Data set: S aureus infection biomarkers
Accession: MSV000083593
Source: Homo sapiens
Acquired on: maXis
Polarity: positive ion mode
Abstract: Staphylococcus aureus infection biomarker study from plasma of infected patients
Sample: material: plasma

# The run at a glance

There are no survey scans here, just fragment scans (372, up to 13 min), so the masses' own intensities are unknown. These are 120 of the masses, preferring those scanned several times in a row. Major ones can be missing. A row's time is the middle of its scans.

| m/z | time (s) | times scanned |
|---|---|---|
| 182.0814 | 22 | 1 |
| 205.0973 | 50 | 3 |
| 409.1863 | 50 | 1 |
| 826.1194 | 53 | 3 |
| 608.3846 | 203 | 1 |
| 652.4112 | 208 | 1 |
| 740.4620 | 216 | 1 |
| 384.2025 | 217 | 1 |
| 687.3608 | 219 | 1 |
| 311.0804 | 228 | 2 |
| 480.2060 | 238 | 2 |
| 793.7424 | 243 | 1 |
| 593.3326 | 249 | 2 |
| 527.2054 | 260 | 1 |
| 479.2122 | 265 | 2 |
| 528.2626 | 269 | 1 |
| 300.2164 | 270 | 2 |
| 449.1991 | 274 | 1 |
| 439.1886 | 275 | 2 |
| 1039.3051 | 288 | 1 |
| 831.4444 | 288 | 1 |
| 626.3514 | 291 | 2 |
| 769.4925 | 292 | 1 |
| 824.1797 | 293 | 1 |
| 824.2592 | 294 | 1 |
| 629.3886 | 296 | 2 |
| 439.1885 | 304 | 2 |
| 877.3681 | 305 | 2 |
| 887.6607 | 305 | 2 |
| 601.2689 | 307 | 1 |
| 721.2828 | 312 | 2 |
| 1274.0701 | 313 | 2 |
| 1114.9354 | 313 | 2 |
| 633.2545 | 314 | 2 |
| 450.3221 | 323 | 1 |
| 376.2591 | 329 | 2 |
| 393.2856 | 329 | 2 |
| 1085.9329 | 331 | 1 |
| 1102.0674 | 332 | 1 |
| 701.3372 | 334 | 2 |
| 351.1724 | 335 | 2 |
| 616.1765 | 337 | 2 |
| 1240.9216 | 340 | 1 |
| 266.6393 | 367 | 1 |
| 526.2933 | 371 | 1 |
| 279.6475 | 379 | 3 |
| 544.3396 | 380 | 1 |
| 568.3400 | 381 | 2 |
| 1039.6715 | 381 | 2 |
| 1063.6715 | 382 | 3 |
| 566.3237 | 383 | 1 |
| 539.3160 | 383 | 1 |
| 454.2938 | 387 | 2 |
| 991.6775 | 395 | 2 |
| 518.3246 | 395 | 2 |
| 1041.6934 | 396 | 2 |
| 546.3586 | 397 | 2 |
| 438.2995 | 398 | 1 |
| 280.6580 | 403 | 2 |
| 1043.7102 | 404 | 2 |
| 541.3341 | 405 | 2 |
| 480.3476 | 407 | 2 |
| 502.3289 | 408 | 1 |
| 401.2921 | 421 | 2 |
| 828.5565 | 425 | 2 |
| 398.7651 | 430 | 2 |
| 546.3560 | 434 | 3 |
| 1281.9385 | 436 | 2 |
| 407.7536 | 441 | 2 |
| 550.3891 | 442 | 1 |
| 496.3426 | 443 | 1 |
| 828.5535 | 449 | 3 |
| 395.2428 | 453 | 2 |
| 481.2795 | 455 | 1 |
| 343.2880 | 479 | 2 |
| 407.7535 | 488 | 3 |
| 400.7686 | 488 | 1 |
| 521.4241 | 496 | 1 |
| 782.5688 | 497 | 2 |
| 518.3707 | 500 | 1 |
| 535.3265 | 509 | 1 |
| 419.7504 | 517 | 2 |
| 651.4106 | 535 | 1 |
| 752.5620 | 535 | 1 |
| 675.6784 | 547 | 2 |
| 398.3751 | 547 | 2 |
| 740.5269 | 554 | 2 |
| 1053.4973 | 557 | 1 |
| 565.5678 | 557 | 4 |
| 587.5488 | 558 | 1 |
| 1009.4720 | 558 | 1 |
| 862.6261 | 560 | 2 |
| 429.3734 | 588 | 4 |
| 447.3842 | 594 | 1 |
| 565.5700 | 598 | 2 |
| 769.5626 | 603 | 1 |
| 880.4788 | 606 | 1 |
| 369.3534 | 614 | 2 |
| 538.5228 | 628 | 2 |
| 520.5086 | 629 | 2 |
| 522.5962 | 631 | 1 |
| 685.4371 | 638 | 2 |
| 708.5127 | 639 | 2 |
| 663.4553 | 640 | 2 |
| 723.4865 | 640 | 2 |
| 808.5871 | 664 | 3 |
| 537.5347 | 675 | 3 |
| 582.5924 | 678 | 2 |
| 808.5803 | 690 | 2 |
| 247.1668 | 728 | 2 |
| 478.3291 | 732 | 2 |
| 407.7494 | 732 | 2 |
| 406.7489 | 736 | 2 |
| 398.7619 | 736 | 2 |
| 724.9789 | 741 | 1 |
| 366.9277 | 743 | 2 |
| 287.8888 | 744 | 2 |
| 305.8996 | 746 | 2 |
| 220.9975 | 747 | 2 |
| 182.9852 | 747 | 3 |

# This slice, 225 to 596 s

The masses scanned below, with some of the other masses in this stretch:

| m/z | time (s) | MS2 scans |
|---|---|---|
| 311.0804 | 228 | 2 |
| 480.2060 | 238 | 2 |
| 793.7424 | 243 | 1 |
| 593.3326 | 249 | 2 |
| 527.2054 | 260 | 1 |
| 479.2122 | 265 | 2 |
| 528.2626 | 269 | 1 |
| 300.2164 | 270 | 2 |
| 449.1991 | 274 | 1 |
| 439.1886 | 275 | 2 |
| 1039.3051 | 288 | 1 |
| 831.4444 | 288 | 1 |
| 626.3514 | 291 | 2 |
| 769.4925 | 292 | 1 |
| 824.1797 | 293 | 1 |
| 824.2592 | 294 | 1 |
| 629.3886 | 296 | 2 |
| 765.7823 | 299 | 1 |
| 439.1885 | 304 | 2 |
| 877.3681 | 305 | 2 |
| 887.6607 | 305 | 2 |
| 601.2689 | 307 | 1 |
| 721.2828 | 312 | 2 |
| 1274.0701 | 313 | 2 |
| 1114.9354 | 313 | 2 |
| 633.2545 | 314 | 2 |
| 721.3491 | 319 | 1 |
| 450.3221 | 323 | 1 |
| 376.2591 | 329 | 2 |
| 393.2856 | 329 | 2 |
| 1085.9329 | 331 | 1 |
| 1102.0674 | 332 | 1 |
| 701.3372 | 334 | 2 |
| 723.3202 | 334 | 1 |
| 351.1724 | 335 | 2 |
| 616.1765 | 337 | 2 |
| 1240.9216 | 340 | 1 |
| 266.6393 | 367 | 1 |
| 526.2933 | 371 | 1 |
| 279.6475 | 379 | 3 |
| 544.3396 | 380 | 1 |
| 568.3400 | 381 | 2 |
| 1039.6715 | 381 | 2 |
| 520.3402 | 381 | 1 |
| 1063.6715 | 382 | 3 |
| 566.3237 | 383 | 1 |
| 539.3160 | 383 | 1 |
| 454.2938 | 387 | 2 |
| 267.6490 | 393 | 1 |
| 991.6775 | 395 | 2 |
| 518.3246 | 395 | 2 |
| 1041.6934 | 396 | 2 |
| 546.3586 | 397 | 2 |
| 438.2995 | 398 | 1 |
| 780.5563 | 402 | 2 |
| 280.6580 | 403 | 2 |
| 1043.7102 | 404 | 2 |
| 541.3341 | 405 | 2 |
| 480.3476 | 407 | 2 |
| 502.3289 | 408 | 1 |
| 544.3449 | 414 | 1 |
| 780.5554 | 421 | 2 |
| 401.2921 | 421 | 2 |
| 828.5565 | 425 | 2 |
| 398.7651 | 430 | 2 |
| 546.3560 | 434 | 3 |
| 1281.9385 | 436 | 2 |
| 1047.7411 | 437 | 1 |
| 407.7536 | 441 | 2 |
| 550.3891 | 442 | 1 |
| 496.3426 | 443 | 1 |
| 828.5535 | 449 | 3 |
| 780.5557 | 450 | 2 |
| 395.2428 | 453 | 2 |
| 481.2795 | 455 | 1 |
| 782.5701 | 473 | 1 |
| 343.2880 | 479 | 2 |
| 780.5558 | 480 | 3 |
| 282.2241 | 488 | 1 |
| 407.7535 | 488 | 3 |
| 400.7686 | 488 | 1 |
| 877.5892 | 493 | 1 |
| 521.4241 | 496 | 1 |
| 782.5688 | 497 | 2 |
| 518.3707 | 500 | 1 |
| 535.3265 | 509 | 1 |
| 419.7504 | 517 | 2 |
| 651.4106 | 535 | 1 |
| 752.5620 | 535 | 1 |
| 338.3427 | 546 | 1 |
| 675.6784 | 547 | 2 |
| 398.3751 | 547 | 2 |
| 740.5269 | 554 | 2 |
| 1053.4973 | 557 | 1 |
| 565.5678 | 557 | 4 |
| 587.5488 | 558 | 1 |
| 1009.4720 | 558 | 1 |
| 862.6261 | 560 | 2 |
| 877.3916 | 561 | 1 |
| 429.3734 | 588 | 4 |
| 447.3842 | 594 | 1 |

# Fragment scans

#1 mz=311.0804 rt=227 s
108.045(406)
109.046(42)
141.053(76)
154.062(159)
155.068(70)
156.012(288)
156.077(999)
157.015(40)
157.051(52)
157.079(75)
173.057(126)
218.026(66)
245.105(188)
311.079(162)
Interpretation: Likely Sulfadimethoxine, COc1cc(NS(=O)(=O)c2ccc(N)cc2)nc(OC)n1 (C12H14N4O4S, [M+H]+). Likely class: Benzene and substituted derivatives.
Fragment ions: 108.045 = C6H6NO+; 154.062 = C6H8N3O2+; 156.012 = C6H6NO2S+; 156.077 = C6H10N3O2+; 173.057 = C6H9N2O4+; 245.105 = C12H13N4O2+; 311.079 = precursor
Chance of each structure for C12H14N4O4S [M+H]+: Sulfadimethoxine, COc1cc(NS(=O)(=O)c2ccc(N)cc2)nc(OC)n1, p=78%; sulphamoprine, COc1cc(OC)nc(NS(=O)(=O)c2ccc(N)cc2)n1, p=9%; Sulfadoxine, COc1ncnc(NS(=O)(=O)c2ccc(N)cc2)c1OC, p=5%; not listed, p=8%

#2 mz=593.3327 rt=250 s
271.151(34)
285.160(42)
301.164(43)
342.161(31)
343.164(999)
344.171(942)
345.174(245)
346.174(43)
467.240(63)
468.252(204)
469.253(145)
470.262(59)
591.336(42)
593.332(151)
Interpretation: C33H45N4O6+; most likely C33H44N4O6 as [M+H]+. No structure assigned.
Fragment ions: 285.160 = C17H21N2O2+; 301.164 = C15H25O6+; 467.240 = C28H35O6+; 469.253 = C30H33N2O3+; 470.262 = C26H36N3O5+; 593.332 = precursor
Chance of each structure for C33H44N4O6 [M+H]+: CCC1=C(C)C(=O)NC1CC1=NC(=Cc2[nH]c(CC3NC(=O)C(CC)C3C)c(C)c2CCC(=O)O)C(CCC(=O)O)=C1C (in silico), p=12%; CCC=C(C)C(Cc1[nH]c(C=C2N=C(CC3NC(=O)C(C)=C3CC)C(C)=C2CCC(=O)O)c(CCC(=O)O)c1C)NC=O, p=4%; not listed, p=84%

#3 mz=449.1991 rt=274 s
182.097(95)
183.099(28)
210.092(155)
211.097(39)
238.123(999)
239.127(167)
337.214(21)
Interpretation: Likely NC(=O)C(CCN1CCC(O)(c2ccc(Cl)cc2)CC1)(c1ccccc1)c1ccccc1 (C27H29ClN2O2, [M+H]+).
Fragment ions: 182.097 = C13H12N+; 210.092 = C14H12NO+; 238.123 = C16H16NO+
Chance of each structure for C27H29ClN2O2 [M+H]+: NC(=O)C(CCN1CCC(O)(c2ccc(Cl)cc2)CC1)(c1ccccc1)c1ccccc1, p=79%; not listed, p=21%

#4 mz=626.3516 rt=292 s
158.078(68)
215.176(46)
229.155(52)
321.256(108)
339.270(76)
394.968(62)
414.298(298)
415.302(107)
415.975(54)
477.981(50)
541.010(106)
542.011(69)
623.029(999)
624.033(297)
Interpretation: The ion is C32H52NO11+. Some main peaks are unassigned, so the spectrum may be mixed.

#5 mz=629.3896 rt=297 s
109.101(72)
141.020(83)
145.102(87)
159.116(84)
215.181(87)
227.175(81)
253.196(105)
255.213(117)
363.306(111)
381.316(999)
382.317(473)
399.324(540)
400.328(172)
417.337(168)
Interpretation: C33H57O11+; most likely C33H56O11 as [M+H]+. No structure assigned.

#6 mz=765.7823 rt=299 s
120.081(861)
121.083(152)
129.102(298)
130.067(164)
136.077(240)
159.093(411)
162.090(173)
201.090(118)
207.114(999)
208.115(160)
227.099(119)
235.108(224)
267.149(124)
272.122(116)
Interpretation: No confident formula. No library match.

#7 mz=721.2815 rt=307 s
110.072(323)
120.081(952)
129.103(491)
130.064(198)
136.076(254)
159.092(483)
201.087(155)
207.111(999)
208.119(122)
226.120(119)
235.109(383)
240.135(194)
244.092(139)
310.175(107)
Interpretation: No confident formula. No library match.

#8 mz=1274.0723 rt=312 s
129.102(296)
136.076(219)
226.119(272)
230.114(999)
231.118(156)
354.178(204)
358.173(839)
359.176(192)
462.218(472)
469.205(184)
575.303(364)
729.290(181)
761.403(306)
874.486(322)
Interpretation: No confident formula. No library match.

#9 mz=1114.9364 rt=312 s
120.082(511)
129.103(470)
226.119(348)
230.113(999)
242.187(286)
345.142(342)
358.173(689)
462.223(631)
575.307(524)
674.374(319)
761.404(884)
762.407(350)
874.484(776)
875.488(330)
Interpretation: By mass alone: 120.082 C8H10N+. Commonly read as 120.082 (phenylalanine immonium), though other structures fit. No confident formula. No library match.

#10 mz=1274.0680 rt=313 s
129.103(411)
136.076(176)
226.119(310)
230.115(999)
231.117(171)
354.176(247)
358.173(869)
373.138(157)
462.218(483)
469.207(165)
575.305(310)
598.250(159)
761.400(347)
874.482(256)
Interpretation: No confident formula. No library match.

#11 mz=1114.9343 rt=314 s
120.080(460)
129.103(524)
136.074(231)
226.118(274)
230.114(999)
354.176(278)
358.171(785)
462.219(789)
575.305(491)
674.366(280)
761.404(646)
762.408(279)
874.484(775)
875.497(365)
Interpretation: No confident formula. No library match.

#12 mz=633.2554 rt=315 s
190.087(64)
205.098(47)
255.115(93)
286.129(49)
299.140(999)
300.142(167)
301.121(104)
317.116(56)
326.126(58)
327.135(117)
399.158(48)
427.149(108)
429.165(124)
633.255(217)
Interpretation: Best ion formula, uncertain: C33H37N4O9+.
Fragment ions: 190.087 = C11H12NO2+; 205.098 = C11H13N2O2+; 299.140 = C17H19N2O3+; 326.126 = C15H20NO7+; 327.135 = C18H19N2O4+; 633.255 = precursor

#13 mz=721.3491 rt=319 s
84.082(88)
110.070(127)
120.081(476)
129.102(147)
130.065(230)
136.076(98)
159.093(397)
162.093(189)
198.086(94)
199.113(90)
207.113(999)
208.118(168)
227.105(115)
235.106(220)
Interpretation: By mass alone: 84.082 C5H10N+. No confident formula. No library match.

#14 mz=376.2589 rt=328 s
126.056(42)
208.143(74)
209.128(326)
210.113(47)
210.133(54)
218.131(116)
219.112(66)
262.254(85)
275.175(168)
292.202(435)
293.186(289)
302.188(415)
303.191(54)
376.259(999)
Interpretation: Likely CC(C)(C)C(=O)Nc1cc(NC(=O)C(C)(C)C)cc(NC(=O)C(C)(C)C)c1 (C21H33N3O3, [M+H]+).
Fragment ions: 126.056 = C6H8NO2+; 208.143 = C11H18N3O+; 209.128 = C11H17N2O2+; 210.113 = C11H16NO3+; 219.112 = C12H15N2O2+; 262.254 = C18H32N+; 275.175 = C16H23N2O2+; 292.202 = C16H26N3O2+; 293.186 = C16H25N2O3+; 302.188 = C17H24N3O2+; 376.259 = precursor
Chance of each structure for C21H33N3O3 [M+H]+: CC(C)(C)C(=O)Nc1cc(NC(=O)C(C)(C)C)cc(NC(=O)C(C)(C)C)c1, p=70%; not listed, p=30%

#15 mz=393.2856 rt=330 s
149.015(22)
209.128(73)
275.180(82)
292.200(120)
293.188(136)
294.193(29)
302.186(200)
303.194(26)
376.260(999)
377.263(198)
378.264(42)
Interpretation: Comes out with scan 14, and together they fit one molecule, C21H33N3O3, as [M+H]+ there and [M+NH4]+ here. Tentatively CC(C)(C)C(=O)Nc1cc(NC(=O)C(C)(C)C)cc(NC(=O)C(C)(C)C)c1 (C21H33N3O3, [M+NH4]+).
Fragment ions: 209.128 = C11H17N2O2+; 292.200 = C16H26N3O2+; 293.188 = C16H25N2O3+; 376.260 = C21H34N3O3+
Chance of each structure for C21H33N3O3 [M+NH4]+: CC(C)(C)C(=O)Nc1cc(NC(=O)C(C)(C)C)cc(NC(=O)C(C)(C)C)c1, p=67%; N-[3,5-bis(2-methylbutanoylamino)phenyl]-2-methylbutanamide, CCC(C)C(=O)Nc1cc(NC(=O)C(C)CC)cc(NC(=O)C(C)CC)c1, p=5%; not listed, p=28%

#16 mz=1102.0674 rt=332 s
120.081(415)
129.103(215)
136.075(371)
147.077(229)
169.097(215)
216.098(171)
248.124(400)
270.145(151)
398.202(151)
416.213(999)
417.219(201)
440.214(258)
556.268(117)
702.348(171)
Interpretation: No confident formula. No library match.

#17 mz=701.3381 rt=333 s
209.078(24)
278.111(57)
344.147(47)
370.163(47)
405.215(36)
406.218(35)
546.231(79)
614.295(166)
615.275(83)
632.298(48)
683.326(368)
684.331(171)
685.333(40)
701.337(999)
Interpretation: Level 3: C37H42F2N8O4 | [M+H]+ | Posaconazole or isomer | CCC(C(C)O)n1ncn(-c2ccc(N3CCN(c4ccc(OCC5COC(Cn6cncn6)(c6ccc(F)cc6F)C5)cc4)CC3)cc2)c1=O.
Fragment ions: 683.326 = C37H41F2N8O3+; 701.337 = precursor

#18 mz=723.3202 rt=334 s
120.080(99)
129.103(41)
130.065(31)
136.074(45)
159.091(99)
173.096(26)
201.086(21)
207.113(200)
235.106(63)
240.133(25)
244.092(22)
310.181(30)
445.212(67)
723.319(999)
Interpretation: Comes out with scan 17, and together they fit one molecule, C37H42F2N8O4, as [M+H]+ there and [M+Na]+ here. Tentatively Posaconazole, CCC(C(C)O)n1ncn(-c2ccc(N3CCN(c4ccc(OCC5COC(Cn6cncn6)(c6ccc(F)cc6F)C5)cc4)CC3)cc2)c1=O (C37H42F2N8O4, [M+Na]+). This ion alone may not settle the call.
Fragment ions: 129.103 = C6H13N2O+; 723.319 = precursor

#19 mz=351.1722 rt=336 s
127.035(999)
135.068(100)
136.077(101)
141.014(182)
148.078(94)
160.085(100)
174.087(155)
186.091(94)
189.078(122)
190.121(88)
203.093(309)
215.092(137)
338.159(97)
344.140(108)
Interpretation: No confident formula. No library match.

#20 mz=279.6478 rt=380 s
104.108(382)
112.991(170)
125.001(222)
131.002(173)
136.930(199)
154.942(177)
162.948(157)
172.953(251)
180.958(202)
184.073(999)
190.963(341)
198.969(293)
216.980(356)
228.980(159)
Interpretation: No confident formula. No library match.

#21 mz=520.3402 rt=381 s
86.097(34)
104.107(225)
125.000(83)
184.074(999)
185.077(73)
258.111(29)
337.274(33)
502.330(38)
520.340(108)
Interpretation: [M+H]+ of LPC 18:2, C26H50NO7P (rule-based lipid annotation).
Fragment ions: 104.107 = C5H14NO+; 125.000 = C2H6O4P+; 520.340 = precursor

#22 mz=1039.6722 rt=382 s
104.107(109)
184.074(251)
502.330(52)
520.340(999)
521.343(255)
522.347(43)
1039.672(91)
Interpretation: Elutes with scan 21, and together they fit one molecule, C26H50NO7P, as [M+H]+ there and [2M+H]+ here. So this ion is probably C52H101N2O14P2+.

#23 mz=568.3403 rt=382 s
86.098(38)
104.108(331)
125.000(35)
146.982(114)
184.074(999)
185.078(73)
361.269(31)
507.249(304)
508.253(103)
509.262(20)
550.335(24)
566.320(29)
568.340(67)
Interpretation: Likely the lipid LPC 22:6 (C30H50NO7P, [M+H]+).
Fragment ions: 104.108 = C5H14NO+; 568.340 = precursor

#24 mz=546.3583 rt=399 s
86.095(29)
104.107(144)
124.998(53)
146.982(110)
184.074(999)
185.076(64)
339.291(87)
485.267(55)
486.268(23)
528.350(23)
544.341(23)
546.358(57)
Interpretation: Likely the lipid LPC 20:3 (C28H52NO7P, [M+H]+).
Fragment ions: 104.107 = C5H14NO+; 339.291 = C21H39O3+; 546.358 = precursor

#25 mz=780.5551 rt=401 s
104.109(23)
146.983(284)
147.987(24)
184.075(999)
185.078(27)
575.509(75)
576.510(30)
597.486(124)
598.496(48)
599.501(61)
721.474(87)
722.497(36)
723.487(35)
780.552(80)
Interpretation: Best ion formula, uncertain: C42H80NNaO8P+. Likely class: Glycerophospholipids.
Fragment ions: 146.983 = C2H5NaO4P+; 721.474 = C39H71NaO8P+; 780.552 = precursor

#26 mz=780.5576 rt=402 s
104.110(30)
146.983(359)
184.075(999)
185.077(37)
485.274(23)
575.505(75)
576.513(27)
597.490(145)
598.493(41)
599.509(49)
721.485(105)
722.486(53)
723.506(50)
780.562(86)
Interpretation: Best ion formula, uncertain: C42H80NNaO8P+.
Fragment ions: 721.485 = C39H71NaO8P+; 780.562 = precursor

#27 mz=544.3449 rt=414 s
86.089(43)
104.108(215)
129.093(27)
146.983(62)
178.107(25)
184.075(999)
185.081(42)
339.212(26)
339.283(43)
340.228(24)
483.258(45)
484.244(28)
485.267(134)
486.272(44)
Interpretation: Best ion formula, uncertain: C26H52NNaO7P+.
Fragment ions: 104.108 = C5H14NO+; 146.983 = C2H5NaO4P+; 185.081 = C9H13O4+; 485.267 = C23H43NaO7P+

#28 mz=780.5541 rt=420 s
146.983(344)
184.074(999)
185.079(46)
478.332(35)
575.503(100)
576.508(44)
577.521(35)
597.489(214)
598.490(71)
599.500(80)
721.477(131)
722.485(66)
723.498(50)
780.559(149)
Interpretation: Best ion formula, uncertain: C42H80NNaO8P+.
Fragment ions: 146.983 = C2H5NaO4P+; 721.477 = C39H71NaO8P+; 723.498 = C39H73NaO8P+; 780.559 = precursor

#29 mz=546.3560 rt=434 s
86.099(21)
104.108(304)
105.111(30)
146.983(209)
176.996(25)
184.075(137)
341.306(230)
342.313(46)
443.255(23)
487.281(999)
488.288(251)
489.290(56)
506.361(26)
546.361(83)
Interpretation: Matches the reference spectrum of LPC 18:0: C26H54NO7P, ion [M+Na]+.
Fragment ions: 104.108 = C5H14NO+; 146.983 = C2H5NaO4P+; 341.306 = C21H41O3+; 443.255 = C21H41NaO6P+; 487.281 = C23H45NaO7P+; 546.361 = precursor

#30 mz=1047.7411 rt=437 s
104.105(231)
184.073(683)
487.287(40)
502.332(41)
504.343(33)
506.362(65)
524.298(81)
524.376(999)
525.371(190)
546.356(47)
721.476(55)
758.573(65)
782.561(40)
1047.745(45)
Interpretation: Elutes with scan 29, and together they fit one molecule, C26H54NO7P, as [M+Na]+ there and [2M+H]+ here. The ion is then C52H109N2O14P2+.

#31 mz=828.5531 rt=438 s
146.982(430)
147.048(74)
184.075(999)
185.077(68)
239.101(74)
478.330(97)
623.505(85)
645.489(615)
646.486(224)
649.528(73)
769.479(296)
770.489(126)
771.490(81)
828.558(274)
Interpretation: Best ion formula, uncertain: C46H80NNaO8P+. Likely class: Glycerophospholipids.
Fragment ions: 146.982 = C2H5NaO4P+; 769.479 = C43H71NaO8P+; 771.490 = C43H73NaO8P+; 828.558 = precursor

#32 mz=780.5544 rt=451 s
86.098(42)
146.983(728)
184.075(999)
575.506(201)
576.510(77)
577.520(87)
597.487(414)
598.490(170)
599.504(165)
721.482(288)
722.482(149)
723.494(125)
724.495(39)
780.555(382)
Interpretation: Best ion formula, uncertain: C42H80NNaO8P+.
Fragment ions: 86.098 = C5H12N+; 146.983 = C2H5NaO4P+; 721.482 = C39H71NaO8P+; 722.482 = C38H70NNaO8P+; 723.494 = C39H73NaO8P+; 780.555 = precursor

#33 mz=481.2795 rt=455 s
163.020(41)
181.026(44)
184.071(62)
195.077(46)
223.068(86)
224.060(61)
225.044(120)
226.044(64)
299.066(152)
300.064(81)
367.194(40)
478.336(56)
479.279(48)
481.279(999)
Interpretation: Reads as siloxane background ion. This scan alone may not settle the call.

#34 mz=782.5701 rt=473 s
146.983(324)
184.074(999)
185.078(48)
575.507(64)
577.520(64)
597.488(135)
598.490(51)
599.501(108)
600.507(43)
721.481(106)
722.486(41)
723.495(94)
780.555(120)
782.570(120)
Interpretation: Best ion formula, uncertain: C44H81NO8P+.
Fragment ions: 575.507 = C37H67O4+; 577.520 = C37H69O4+; 723.495 = C41H72O8P+; 782.570 = precursor

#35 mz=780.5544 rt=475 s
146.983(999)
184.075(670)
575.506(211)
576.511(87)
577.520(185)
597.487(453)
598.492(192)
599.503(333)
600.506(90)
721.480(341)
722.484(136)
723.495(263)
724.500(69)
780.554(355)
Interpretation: C42H80NNaO8P+; most likely C42H80NO8P as [M+Na]+. No structure assigned. Likely class: Glycerophospholipids.
Fragment ions: 146.983 = C2H5NaO4P+; 721.480 = C39H71NaO8P+; 723.495 = C39H73NaO8P+; 780.554 = precursor

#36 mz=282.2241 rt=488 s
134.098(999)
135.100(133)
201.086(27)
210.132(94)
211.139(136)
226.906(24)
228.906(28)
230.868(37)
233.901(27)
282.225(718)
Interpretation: C20H28N+; most likely C20H27N as [M+H]+. No structure assigned. This scan alone may not settle the call.
Fragment ions: 134.098 = C9H12N+; 282.225 = precursor
Chance of each structure for C20H27N [M+H]+: N-phenyl-4-(2,4,4-trimethylpentan-2-yl)aniline, CC(C)(C)CC(C)(C)c1ccc(Nc2ccccc2)cc1, p=29%; DBDPA, CC(C)(C)c1ccc(Nc2ccc(C(C)(C)C)cc2)cc1, p=3%; not listed, p=68%

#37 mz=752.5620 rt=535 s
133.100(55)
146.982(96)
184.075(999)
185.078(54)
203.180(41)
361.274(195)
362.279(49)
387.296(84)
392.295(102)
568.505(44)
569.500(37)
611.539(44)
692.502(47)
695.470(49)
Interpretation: Best ion formula, uncertain: C43H79NO7P+.
Fragment ions: 133.100 = C10H13+; 203.180 = C15H23+; 361.274 = C23H37O3+; 611.539 = C41H71O3+; 692.502 = C40H71NO6P+

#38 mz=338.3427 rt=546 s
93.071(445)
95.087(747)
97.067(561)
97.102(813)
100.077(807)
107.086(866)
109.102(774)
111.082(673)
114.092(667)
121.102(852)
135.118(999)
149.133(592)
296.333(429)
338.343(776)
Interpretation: [M+H]+ of C22H43NO. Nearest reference: FA 22:1 amide; the fit is partial.
Fragment ions: 95.087 = C7H11+; 97.102 = C7H13+; 100.077 = C5H10NO+; 107.086 = C8H11+; 109.102 = C8H13+; 114.092 = C6H12NO+; 121.102 = C9H13+; 135.118 = C10H15+; 149.133 = C11H17+; 296.333 = C20H42N+; 338.343 = precursor

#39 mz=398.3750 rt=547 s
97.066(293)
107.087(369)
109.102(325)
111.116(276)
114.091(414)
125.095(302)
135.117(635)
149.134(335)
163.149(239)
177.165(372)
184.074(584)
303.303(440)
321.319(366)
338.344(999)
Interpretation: By mass alone: 163.149 C12H19+, 149.134 C11H17+, 111.116 C8H15+, 109.102 C8H13+, 107.087 C8H11+. Tentative formulas, best first: C23H48N3O2+, score 0.31. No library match.

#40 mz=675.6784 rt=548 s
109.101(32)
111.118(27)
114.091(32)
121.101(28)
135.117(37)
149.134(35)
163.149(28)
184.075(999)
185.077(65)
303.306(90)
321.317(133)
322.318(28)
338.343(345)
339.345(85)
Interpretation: Appears at about the same time as scan 38, and together they fit one molecule, C22H43NO, as [M+H]+ there and [2M+H]+ here. From this scan alone: Tentative formulas, best first: C44H87N2O2+, score 0.72. If C44H87N2O2+: peaks explained: 338.343 C22H44NO+, 321.317 C22H41O+, 303.306 C22H39+. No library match.

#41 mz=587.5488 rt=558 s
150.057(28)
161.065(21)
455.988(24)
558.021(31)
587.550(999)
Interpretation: The ion is C36H72N2NaO2+. This ion alone may not settle the call.

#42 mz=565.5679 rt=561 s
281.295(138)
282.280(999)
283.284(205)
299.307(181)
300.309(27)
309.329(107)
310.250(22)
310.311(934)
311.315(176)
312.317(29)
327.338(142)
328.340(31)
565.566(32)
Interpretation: Likely N-[2-(hexadecanoylamino)ethyl]octadecanamide, CCCCCCCCCCCCCCCCCC(=O)NCCNC(=O)CCCCCCCCCCCCCCC or a close isomer (C36H72N2O2, [M+H]+).
Fragment ions: 281.295 = C18H37N2+; 282.280 = C18H36NO+; 299.307 = C18H39N2O+; 309.329 = C20H41N2+; 310.311 = C20H40NO+; 327.338 = C20H43N2O+; 565.566 = precursor

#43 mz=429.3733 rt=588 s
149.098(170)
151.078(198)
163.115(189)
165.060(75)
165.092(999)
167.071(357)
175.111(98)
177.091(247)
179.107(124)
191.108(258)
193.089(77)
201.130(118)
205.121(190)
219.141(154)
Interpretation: Best ion formula, uncertain: C29H49O2+.
Fragment ions: 149.098 = C10H13O+; 165.092 = C10H13O2+; 175.111 = C12H15O+; 177.091 = C11H13O2+; 179.107 = C11H15O2+; 191.108 = C12H15O2+; 219.141 = C14H19O2+

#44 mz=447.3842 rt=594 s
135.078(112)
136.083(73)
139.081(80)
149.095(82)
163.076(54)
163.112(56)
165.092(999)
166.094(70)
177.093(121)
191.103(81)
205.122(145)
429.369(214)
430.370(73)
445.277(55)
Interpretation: C29H51O3+; most likely C29H50O3 as [M+H]+. No structure assigned. This scan alone may not settle the call.
Fragment ions: 163.076 = C10H11O2+; 163.112 = C11H15O+; 165.092 = C10H13O2+; 177.093 = C11H13O2+; 205.122 = C13H17O2+
Chance of each structure for C29H50O3 [M+H]+: Cc1c(C)c2c(c(C)c1O)CCC(C)(CCCC(C)CC(O)CC(C)CCCC(C)C)O2, p=24%; Cc1c(C)c2c(c(C)c1O)CCC(C)(CCCC(C)CCCC(C)CCC(O)C(C)C)O2, p=5%; 13-hydroxy-alpha-tocopherol, Cc1c(C)c2c(c(C)c1O)CCC(C)(CCCC(C)CCCC(C)CCCC(C)CO)O2, p=5%; Cc1c(C)c2c(c(C)c1O)CCC(C)(CCCC(C)CCCC(C)CCCC(C)(C)O)O2, p=4%; not listed, p=62%

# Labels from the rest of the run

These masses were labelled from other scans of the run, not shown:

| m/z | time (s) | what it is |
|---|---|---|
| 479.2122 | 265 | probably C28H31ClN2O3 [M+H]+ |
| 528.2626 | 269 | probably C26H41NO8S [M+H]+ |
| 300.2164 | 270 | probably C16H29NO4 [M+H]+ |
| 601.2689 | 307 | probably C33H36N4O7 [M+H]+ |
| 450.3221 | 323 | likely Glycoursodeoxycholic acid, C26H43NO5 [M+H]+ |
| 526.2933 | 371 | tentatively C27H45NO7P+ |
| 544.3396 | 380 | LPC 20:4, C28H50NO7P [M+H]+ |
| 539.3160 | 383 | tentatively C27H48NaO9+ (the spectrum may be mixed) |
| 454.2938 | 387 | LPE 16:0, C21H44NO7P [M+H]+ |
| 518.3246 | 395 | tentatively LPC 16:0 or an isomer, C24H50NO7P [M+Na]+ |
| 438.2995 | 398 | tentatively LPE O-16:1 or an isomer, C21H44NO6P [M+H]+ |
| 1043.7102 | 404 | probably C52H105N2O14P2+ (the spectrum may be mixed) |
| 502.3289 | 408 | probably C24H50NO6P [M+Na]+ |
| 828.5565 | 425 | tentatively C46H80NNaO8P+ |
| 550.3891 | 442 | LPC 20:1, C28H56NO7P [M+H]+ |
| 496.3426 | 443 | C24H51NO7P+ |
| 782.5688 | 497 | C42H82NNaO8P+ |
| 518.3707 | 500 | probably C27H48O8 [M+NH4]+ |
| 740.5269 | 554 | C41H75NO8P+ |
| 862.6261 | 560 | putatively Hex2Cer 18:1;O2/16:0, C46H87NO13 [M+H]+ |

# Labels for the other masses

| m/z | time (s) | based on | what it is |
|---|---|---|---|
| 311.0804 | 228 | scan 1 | likely Sulfadimethoxine, C12H14N4O4S [M+H]+, often an added standard |
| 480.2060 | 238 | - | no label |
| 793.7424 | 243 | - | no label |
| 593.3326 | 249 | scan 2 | probably C33H44N4O6 [M+H]+ |
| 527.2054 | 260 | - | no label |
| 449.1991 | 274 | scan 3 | likely NC(=O)C(CCN1CCC(O)(c2ccc(Cl)cc2)CC1)(c1ccccc1)c1ccccc1, C27H29ClN2O2 [M+H]+ |
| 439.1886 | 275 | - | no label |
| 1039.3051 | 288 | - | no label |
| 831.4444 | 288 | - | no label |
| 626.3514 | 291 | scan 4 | probably C32H52NO11+ (the spectrum may be mixed) |
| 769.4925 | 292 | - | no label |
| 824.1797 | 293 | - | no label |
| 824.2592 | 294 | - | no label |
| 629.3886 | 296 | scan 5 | probably C33H56O11 [M+H]+ |
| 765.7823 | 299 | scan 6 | no label |
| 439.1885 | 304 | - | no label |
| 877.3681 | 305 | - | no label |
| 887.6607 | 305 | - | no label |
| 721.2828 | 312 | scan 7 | no label |
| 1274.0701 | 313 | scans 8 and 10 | no label |
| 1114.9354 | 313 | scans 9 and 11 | no label |
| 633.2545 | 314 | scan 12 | tentatively C33H37N4O9+ |
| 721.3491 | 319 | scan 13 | no label |
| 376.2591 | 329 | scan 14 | likely CC(C)(C)C(=O)Nc1cc(NC(=O)C(C)(C)C)cc(NC(=O)C(C)(C)C)c1, C21H33N3O3 [M+H]+, usually a lab contaminant |
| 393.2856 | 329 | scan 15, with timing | probably [M+NH4]+ of the molecule that gives 376.2591 (C21H33N3O3), usually a lab contaminant |
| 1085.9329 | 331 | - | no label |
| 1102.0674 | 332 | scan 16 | no label |
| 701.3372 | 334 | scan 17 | tentatively Posaconazole or an isomer, C37H42F2N8O4 [M+H]+ |
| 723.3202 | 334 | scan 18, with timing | probably [M+Na]+ of the molecule that gives 701.3372 (tentatively Posaconazole or an isomer) |
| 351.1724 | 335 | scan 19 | no label |
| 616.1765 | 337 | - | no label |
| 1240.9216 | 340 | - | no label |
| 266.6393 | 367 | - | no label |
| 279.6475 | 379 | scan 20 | no label |
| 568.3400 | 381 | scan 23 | likely LPC 22:6, C30H50NO7P [M+H]+ |
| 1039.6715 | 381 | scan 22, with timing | probably [2M+H]+ of the molecule that gives 520.3402 (LPC 18:2) |
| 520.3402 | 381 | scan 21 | LPC 18:2, C26H50NO7P [M+H]+ |
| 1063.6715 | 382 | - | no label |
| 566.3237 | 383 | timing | probably [M+Na]+ of the molecule that gives 544.3396 (LPC 20:4) |
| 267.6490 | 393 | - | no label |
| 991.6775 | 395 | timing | probably [2M+H]+ of the molecule that gives 518.3246 (tentatively LPC 16:0 or an isomer) |
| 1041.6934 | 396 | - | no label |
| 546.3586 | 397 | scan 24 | likely LPC 20:3, C28H52NO7P [M+H]+ |
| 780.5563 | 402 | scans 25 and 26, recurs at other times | tentatively C42H80NNaO8P+ (perhaps background, or a peak's tail) |
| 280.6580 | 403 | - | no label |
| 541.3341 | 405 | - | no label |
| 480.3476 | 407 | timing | probably [M+H]+ of the molecule that gives 502.3289 (C24H50NO6P) |
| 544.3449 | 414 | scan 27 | tentatively C26H52NNaO7P+ |
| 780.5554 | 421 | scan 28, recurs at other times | tentatively C42H80NNaO8P+ (perhaps background, or a peak's tail) |
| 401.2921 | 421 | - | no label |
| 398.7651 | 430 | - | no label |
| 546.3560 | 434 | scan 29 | putatively LPC 18:0, C26H54NO7P [M+Na]+ |
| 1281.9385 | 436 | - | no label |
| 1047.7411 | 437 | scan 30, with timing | probably [2M+H]+ of the molecule that gives 546.3560 (putatively LPC 18:0) |
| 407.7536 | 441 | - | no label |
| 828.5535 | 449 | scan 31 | tentatively C46H80NNaO8P+ |
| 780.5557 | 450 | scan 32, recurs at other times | tentatively C42H80NNaO8P+ (perhaps background, or a peak's tail) |
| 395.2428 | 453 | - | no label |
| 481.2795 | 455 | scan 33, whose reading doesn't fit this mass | no label |
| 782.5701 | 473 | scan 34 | tentatively C44H81NO8P+ |
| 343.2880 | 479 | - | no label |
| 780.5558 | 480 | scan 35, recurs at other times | probably C42H80NO8P [M+Na]+ (perhaps background, or a peak's tail) |
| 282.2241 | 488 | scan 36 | probably C20H27N [M+H]+ |
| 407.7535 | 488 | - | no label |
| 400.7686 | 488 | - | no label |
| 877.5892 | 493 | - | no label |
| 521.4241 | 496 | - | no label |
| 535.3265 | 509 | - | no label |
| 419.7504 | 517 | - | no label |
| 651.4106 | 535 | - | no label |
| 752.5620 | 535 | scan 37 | tentatively C43H79NO7P+ |
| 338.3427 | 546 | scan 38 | tentatively FA 22:1 amide or an isomer, C22H43NO [M+H]+, usually a lab contaminant |
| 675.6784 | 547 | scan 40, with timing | probably [2M+H]+ of the molecule that gives 338.3427 (tentatively FA 22:1 amide or an isomer), usually a lab contaminant |
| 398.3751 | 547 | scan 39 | no label |
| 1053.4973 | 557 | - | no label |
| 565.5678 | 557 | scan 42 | likely N-[2-(hexadecanoylamino)ethyl]octadecanamide or an isomer, C36H72N2O2 [M+H]+, usually a lab contaminant |
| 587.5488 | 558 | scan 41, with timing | probably [M+Na]+ of the molecule that gives 565.5678 (likely N-[2-(hexadecanoylamino)ethyl]octadecanamide or an isomer), usually a lab contaminant |
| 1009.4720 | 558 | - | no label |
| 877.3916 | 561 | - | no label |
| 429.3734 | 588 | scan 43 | tentatively C29H49O2+ |
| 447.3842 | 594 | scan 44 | probably C29H50O3 [M+H]+ |

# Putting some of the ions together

- At 329 s, 2 masses probably come from one molecule, likely CC(C)(C)C(=O)Nc1cc(NC(=O)C(C)(C)C)cc(NC(=O)C(C)(C)C)c1 (C21H33N3O3), usually a lab contaminant: 376.2591 [M+H]+ and 393.2856 [M+NH4]+.
- At 334 s, 2 masses probably come from one molecule, tentatively Posaconazole or an isomer (C37H42F2N8O4): 701.3372 [M+H]+ and 723.3202 [M+Na]+.
- At 380 s, 2 masses probably come from one molecule, LPC 20:4 (C28H50NO7P): 544.3396 [M+H]+ and 566.3237 [M+Na]+.
- At 381 s, 2 masses probably come from one molecule, LPC 18:2 (C26H50NO7P): 520.3402 [M+H]+ and 1039.6715 [2M+H]+.
- At 395 s, 2 masses probably come from one molecule, tentatively LPC 16:0 or an isomer (C24H50NO7P): 518.3246 [M+Na]+ and 991.6775 [2M+H]+.
- At 408 s, 2 masses probably come from one molecule, C24H50NO6P: 502.3289 [M+Na]+ and 480.3476 [M+H]+.
- At 434 s, 2 masses probably come from one molecule, putatively LPC 18:0 (C26H54NO7P): 546.3560 [M+Na]+ and 1047.7411 [2M+H]+.
- At 546 s, 2 masses probably come from one molecule, tentatively FA 22:1 amide or an isomer (C22H43NO), usually a lab contaminant: 338.3427 [M+H]+ and 675.6784 [2M+H]+.
- At 557 s, 2 masses probably come from one molecule, likely N-[2-(hexadecanoylamino)ethyl]octadecanamide or an isomer (C36H72N2O2), usually a lab contaminant: 565.5678 [M+H]+ and 587.5488 [M+Na]+.